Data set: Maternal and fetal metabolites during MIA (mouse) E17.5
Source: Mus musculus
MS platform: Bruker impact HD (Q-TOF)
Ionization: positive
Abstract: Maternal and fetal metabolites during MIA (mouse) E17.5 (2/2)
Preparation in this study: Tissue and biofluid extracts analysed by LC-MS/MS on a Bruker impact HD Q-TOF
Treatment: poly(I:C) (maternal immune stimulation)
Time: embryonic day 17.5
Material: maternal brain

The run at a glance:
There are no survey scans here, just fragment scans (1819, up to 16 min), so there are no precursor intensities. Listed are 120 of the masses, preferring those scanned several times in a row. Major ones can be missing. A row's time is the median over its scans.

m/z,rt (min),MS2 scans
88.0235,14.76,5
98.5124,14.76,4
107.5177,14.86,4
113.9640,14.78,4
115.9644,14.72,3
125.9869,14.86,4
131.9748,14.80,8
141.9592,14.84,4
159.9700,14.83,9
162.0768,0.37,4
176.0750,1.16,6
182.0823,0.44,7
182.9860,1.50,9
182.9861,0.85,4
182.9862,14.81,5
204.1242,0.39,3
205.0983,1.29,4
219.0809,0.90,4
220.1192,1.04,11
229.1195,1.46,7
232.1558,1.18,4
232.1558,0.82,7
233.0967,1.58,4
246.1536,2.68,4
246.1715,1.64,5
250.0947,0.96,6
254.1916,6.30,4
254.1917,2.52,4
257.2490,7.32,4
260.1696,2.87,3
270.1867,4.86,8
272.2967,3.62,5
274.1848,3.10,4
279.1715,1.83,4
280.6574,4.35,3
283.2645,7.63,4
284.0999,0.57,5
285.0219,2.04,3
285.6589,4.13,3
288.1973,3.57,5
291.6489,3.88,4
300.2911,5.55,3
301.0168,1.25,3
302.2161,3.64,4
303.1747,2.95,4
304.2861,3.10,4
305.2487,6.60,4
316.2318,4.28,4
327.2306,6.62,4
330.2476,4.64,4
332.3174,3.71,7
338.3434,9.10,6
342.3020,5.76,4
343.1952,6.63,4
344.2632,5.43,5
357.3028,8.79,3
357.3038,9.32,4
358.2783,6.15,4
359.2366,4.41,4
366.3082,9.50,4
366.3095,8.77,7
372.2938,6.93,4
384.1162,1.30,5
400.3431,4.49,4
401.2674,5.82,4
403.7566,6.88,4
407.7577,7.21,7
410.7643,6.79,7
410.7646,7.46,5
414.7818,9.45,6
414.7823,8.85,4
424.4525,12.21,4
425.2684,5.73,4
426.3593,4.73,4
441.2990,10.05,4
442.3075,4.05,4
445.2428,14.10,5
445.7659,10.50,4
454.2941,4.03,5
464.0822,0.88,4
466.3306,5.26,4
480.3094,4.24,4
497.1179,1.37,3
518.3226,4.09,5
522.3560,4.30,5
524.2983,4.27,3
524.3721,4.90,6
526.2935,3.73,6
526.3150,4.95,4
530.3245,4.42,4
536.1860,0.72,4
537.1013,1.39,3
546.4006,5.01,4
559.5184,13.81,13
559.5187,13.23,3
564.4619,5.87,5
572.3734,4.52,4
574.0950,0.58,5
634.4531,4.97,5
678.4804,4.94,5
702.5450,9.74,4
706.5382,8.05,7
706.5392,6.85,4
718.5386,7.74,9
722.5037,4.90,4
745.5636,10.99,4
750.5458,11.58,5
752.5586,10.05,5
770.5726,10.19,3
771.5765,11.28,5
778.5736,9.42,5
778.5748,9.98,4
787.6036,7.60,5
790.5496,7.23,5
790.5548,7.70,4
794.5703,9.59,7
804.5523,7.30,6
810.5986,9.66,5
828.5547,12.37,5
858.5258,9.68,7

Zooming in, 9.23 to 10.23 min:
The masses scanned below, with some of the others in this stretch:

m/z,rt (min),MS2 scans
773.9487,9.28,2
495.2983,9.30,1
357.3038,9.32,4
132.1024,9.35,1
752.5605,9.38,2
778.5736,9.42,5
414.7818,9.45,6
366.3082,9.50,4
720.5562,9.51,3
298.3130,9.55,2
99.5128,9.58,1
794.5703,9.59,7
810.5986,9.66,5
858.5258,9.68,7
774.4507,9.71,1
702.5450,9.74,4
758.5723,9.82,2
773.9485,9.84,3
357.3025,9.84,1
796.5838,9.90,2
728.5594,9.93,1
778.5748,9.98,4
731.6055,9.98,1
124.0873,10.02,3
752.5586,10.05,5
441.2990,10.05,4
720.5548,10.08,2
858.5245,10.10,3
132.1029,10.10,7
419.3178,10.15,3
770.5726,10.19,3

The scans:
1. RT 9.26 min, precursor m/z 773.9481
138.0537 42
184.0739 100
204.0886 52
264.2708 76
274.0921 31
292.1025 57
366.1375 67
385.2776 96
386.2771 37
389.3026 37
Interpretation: No confident match or formula.

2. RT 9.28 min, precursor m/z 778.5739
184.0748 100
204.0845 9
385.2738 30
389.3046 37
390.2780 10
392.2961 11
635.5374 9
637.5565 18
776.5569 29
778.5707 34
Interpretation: Ion formula C45H81NO7P+; adduct and structure open. Class: Glycerophospholipids. A better scan would help confirm this.
Peak formulas, by exact mass: 778.5707 C45H81NO7P+ (precursor); 637.5565 C43H73O3+; 392.2961 C27H38NO+; 389.3046 C25H41O3+; 184.0748 C12H10NO+

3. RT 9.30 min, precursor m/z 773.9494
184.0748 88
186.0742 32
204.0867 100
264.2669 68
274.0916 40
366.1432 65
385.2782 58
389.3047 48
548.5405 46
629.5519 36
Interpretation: Unassigned.

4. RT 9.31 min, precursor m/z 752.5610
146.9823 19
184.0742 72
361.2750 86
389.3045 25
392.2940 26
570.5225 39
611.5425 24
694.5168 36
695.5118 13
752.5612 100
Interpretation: Ion formula C43H79NO7P+; adduct and structure open. Class: Glycerophospholipids.
Peak formulas, by exact mass: 752.5612 C43H79NO7P+ (precursor); 694.5168 C40H73NO6P+; 611.5425 C41H71O3+; 570.5225 C38H68NO2+; 389.3045 C25H41O3+; 361.2750 C23H37O3+; 184.0742 C5H15NO4P+

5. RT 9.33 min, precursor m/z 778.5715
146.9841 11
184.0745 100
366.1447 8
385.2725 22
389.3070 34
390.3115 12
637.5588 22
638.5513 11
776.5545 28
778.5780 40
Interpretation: Best ion formula, uncertain: C45H81NO7P+. Class: Glycerophospholipids.
Peak formulas, by exact mass: 778.5780 C45H81NO7P+ (precursor); 637.5588 C43H73O3+; 389.3070 C25H41O3+; 366.1447 C18H25NO5P+; 146.9841 C4H4O4P+

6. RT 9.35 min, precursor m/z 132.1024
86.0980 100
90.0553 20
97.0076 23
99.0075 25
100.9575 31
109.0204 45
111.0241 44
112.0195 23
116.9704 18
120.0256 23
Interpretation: C6H14NO2+; most likely C6H13NO2 as [M+H]+. No structure assigned.

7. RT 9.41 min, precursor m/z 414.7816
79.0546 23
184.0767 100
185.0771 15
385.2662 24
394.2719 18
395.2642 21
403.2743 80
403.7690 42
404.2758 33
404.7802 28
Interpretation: Low-mass fragments fit 79.0546 C6H7+.

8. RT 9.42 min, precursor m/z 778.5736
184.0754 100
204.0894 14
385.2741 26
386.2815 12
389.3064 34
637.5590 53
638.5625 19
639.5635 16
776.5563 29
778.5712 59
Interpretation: Best ion formula, uncertain: C45H81NO7P+. Class: Glycerophospholipids.
Peak formulas, by exact mass: 778.5712 C45H81NO7P+ (precursor); 637.5590 C43H73O3+; 389.3064 C25H41O3+; 184.0754 C12H10NO+

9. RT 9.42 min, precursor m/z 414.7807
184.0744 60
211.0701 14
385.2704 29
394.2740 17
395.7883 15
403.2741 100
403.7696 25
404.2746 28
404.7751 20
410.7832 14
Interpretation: Unknown.

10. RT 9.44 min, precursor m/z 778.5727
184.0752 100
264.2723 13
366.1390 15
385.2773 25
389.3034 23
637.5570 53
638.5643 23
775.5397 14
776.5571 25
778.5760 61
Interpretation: Best ion formula, uncertain: C45H81NO7P+. Class: Glycerophospholipids.
Peak formulas, by exact mass: 778.5760 C45H81NO7P+ (precursor); 638.5643 C39H77NO3P+; 637.5570 C43H73O3+; 389.3034 C25H41O3+; 385.2773 C28H35N+•; 184.0752 C12H10NO+

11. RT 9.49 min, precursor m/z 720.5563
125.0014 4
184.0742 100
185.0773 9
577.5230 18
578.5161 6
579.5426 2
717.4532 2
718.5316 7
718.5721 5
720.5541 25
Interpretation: Level 3: PC 31:0 | C39H78NO8P | [M+H]+. Sum composition; the individual chains are not resolved.
Peak formulas, by exact mass: 720.5541 C39H79NO8P+ (precursor); 578.5161 C36H68NO4+; 577.5230 C37H69O4+; 184.0742 C5H15NO4P+

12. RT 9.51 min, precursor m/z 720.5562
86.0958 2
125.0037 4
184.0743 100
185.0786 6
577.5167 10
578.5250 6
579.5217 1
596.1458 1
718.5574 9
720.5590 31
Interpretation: [M+H]+ of PC 31:0, C39H78NO8P (rule-based lipid annotation).
Peak formulas, by exact mass: 720.5590 C39H79NO8P+ (precursor); 578.5250 C33H73NO4P+; 577.5167 C37H69O4+; 184.0743 C5H15NO4P+

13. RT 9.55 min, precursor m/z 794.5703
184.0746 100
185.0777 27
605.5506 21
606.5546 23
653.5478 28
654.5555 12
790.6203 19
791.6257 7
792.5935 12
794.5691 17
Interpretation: Ion formula C45H81NO8P+; adduct and structure open. Class: Glycerophospholipids.
Peak formulas, by exact mass: 794.5691 C45H81NO8P+ (precursor); 654.5555 C39H77NO4P+; 605.5506 C39H73O4+

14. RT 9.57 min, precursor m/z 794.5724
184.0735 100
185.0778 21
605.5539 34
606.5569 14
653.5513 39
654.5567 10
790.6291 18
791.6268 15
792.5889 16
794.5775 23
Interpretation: Ion formula C45H81NO8P+; adduct and structure open. Class: Glycerophospholipids.
Peak formulas, by exact mass: 794.5775 C45H81NO8P+ (precursor); 653.5513 C43H73O4+; 184.0735 C5H15NO4P+

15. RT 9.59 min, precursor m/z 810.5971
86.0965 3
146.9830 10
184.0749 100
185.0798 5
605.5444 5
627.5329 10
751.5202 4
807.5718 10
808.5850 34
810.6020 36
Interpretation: C46H85NO8P+; most likely C46H84NO8P as [M+H]+. No structure assigned. Class: Glycerophospholipids.
Peak formulas, by exact mass: 810.6020 C46H85NO8P+ (precursor); 627.5329 C41H71O4+; 184.0749 C12H10NO+; 146.9830 C4H4O4P+

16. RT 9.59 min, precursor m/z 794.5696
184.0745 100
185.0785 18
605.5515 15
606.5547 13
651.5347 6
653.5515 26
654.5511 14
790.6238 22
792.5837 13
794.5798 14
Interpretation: Ion formula C45H81NO8P+; adduct and structure open. Class: Glycerophospholipids.
Peak formulas, by exact mass: 653.5515 C43H73O4+; 605.5515 C39H73O4+

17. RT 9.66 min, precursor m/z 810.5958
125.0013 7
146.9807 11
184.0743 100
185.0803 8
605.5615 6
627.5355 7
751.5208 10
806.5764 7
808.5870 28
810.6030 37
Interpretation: C46H85NO8P+; most likely C46H84NO8P as [M+H]+. No structure assigned. Class: Glycerophospholipids.
Peak formulas, by exact mass: 810.6030 C46H85NO8P+ (precursor); 627.5355 C41H71O4+

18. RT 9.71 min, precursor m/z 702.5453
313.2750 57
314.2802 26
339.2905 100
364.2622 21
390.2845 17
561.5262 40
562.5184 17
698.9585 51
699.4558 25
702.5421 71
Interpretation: Ion formula C39H77NO7P+; adduct and structure open. Class: Glycerophospholipids.
Peak formulas, by exact mass: 702.5421 C39H77NO7P+ (precursor); 562.5184 C36H68NO3+; 561.5262 C37H69O3+; 339.2905 C21H39O3+; 313.2750 C19H37O3+

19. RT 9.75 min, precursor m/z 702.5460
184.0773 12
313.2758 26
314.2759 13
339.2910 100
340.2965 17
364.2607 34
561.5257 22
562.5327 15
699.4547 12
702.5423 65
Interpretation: Ion formula C39H77NO7P+; adduct and structure open. Class: Glycerophospholipids.
Peak formulas, by exact mass: 702.5423 C39H77NO7P+ (precursor); 562.5327 C33H73NO3P+; 561.5257 C37H69O3+; 364.2607 C18H39NO4P+; 339.2910 C21H39O3+

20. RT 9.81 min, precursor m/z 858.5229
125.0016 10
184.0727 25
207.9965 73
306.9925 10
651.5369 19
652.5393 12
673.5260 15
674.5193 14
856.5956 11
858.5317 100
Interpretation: Likely the lipid PS 40:6 (C46H78NO10P, [M+Na]+).

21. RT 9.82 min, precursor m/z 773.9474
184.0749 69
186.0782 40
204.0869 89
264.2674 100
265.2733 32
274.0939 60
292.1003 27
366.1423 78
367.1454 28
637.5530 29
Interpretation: Not annotated.

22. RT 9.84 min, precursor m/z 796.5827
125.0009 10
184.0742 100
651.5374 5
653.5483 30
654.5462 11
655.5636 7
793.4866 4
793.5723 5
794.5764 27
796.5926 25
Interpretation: Best ion formula, uncertain: C45H83NO8P+. Class: Glycerophospholipids.
Peak formulas, by exact mass: 796.5926 C45H83NO8P+ (precursor); 655.5636 C43H75O4+; 651.5374 C43H71O4+; 184.0742 C5H15NO4P+; 125.0009 C2H6O4P+

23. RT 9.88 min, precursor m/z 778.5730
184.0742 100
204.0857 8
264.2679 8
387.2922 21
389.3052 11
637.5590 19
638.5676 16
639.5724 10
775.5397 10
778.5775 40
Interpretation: Best ion formula, uncertain: C45H81NO7P+.
Peak formulas, by exact mass: 778.5775 C45H81NO7P+ (precursor); 639.5724 C43H75O3+; 637.5590 C43H73O3+; 389.3052 C25H41O3+; 264.2679 C18H34N+; 184.0742 C5H15NO4P+

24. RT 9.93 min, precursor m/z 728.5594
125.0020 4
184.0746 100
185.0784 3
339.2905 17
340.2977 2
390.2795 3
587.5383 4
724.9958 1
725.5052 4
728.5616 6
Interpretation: Ion formula C41H79NO7P+; adduct and structure open. Class: Glycerophospholipids.
Peak formulas, by exact mass: 728.5616 C41H79NO7P+ (precursor); 339.2905 C21H39O3+

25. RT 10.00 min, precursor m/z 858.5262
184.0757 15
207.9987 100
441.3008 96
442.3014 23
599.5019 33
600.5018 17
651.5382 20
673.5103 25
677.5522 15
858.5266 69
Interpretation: Tentatively the lipid PS 40:6 (C46H78NO10P, [M+Na]+).
Peak formulas, by exact mass: 858.5266 C46H78NNaO10P+ (precursor); 600.5018 C38H66NO4+; 207.9987 C3H8NNaO6P+; 184.0757 C12H10NO+

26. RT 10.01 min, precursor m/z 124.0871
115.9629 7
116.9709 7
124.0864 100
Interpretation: Best ion formula, uncertain: C6H10N3+. A better scan would help confirm this.

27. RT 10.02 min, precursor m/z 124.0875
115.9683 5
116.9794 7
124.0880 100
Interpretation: Best ion formula, uncertain: C6H10N3+. A better scan would help confirm this.

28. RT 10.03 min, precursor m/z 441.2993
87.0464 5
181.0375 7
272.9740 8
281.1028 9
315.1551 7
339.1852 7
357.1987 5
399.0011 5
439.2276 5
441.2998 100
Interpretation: Best ion formula, uncertain: C26H42NaO4+. This ion alone may not settle the call.

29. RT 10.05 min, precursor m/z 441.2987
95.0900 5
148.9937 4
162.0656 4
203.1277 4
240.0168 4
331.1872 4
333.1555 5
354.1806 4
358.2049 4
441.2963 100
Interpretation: Best ion formula, uncertain: C26H42NaO4+. This ion alone may not settle the call.

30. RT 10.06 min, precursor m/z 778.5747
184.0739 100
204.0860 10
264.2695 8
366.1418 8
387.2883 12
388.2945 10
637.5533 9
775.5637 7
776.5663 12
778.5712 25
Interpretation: Best ion formula, uncertain: C45H81NO7P+. Class: Glycerophospholipids.
Peak formulas, by exact mass: 387.2883 C25H39O3+; 264.2695 C18H34N+; 184.0739 C5H15NO4P+

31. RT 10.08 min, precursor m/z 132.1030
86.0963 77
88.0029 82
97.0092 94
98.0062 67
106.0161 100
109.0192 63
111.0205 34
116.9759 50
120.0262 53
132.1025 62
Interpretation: Ion formula C6H14NO2+; adduct and structure open. A better scan would help confirm this. Much of the strong signal is not assigned to this ion.

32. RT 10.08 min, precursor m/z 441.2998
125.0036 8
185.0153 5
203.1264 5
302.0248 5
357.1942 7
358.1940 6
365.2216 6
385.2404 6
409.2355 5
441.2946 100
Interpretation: Best ion formula, uncertain: C26H42NaO4+. This ion alone may not settle the call.

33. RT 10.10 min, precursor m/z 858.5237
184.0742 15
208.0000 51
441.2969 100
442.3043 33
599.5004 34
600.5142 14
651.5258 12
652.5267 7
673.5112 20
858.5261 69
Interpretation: C46H78NNaO10P+; most likely C46H78NO10P as [M+Na]+. No structure assigned. Class: Glycerophospholipids. A better scan would help confirm this.

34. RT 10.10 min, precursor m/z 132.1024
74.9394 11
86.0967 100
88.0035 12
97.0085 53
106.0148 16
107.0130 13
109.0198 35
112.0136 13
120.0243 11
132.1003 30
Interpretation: [M+H]+ of C6H13NO2; a weak lead is Leucine, CC(C)CC(N)C(=O)O or something close to it. Much of the strong signal is not assigned to this ion.

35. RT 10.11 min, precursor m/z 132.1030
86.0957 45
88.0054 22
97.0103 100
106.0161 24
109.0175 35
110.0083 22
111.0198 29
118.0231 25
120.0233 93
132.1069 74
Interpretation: Low-mass fragments fit 86.0957 C5H12N+.

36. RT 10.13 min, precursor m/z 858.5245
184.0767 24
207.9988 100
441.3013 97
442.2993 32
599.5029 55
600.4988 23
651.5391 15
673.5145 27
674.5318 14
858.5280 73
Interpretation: C46H78NNaO10P+; most likely C46H78NO10P as [M+Na]+. No structure assigned. Class: Glycerophospholipids. A better scan would help confirm this.
Peak formulas, by exact mass: 858.5280 C46H78NNaO10P+ (precursor); 441.3013 C28H41O4+; 207.9988 C3H8NNaO6P+; 184.0767 C12H10NO+

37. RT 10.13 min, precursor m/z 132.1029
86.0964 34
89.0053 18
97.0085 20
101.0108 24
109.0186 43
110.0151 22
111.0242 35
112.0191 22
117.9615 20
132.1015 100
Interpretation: C6H14NO2+; most likely C6H13NO2 as [M+H]+. No structure assigned. Much of the strong signal is not assigned to this ion.

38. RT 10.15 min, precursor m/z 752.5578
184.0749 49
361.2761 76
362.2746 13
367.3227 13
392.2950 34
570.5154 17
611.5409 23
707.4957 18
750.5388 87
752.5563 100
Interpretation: Best ion formula, uncertain: C43H79NO7P+. Class: Glycerophospholipids.
Peak formulas, by exact mass: 752.5563 C43H79NO7P+ (precursor); 611.5409 C41H71O3+; 184.0749 C12H10NO+

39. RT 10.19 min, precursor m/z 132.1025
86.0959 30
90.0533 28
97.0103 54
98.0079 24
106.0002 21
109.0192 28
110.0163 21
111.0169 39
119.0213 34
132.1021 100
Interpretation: C6H14NO2+; most likely C6H13NO2 as [M+H]+. No structure assigned. Much of the strong signal is not assigned to this ion.

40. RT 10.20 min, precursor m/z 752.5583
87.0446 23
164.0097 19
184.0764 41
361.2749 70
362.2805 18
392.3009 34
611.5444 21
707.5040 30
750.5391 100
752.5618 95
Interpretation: Best ion formula, uncertain: C43H79NO7P+. Class: Glycerophospholipids.
Peak formulas, by exact mass: 752.5618 C43H79NO7P+ (precursor); 707.5040 C41H72O7P+; 361.2749 C23H37O3+; 184.0764 C12H10NO+; 164.0097 C4H7NO4P+; 87.0446 C4H7O2+

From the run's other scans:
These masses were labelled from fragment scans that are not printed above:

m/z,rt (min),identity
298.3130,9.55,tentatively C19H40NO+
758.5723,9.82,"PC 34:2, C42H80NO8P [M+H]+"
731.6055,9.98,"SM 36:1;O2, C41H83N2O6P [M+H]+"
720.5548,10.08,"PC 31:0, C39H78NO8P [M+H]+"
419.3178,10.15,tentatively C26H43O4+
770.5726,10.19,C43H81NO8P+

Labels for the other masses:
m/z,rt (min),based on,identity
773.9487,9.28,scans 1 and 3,no label
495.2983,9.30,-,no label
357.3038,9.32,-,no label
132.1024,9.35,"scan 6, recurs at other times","probably C6H13NO2 [M+H]+ (perhaps background, or a peak's tail)"
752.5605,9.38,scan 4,C43H79NO7P+
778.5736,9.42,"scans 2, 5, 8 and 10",probably C45H81NO7P+
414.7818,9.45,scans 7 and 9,no label
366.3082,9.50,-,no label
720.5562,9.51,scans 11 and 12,"PC 31:0, C39H78NO8P [M+H]+"
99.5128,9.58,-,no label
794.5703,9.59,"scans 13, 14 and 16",C45H81NO8P+
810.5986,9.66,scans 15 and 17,probably C46H84NO8P [M+H]+
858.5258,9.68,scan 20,"likely PS 40:6, C46H78NO10P [M+Na]+"
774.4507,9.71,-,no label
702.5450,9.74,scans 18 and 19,C39H77NO7P+
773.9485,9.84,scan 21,no label
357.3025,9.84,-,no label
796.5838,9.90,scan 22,tentatively C45H83NO8P+
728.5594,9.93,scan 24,C41H79NO7P+
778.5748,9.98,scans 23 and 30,tentatively C45H81NO7P+
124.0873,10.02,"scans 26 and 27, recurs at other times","tentatively C6H10N3+ (perhaps background, or a peak's tail)"
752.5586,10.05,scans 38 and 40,tentatively C43H79NO7P+
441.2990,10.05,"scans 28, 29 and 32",tentatively C26H42NaO4+
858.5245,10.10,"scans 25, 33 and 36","tentatively PS 40:6, C46H78NO10P [M+Na]+"
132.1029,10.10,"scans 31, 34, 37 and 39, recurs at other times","tentatively Leucine or an isomer, C6H13NO2 [M+H]+ (the spectrum may be mixed) (perhaps background, or a peak's tail)"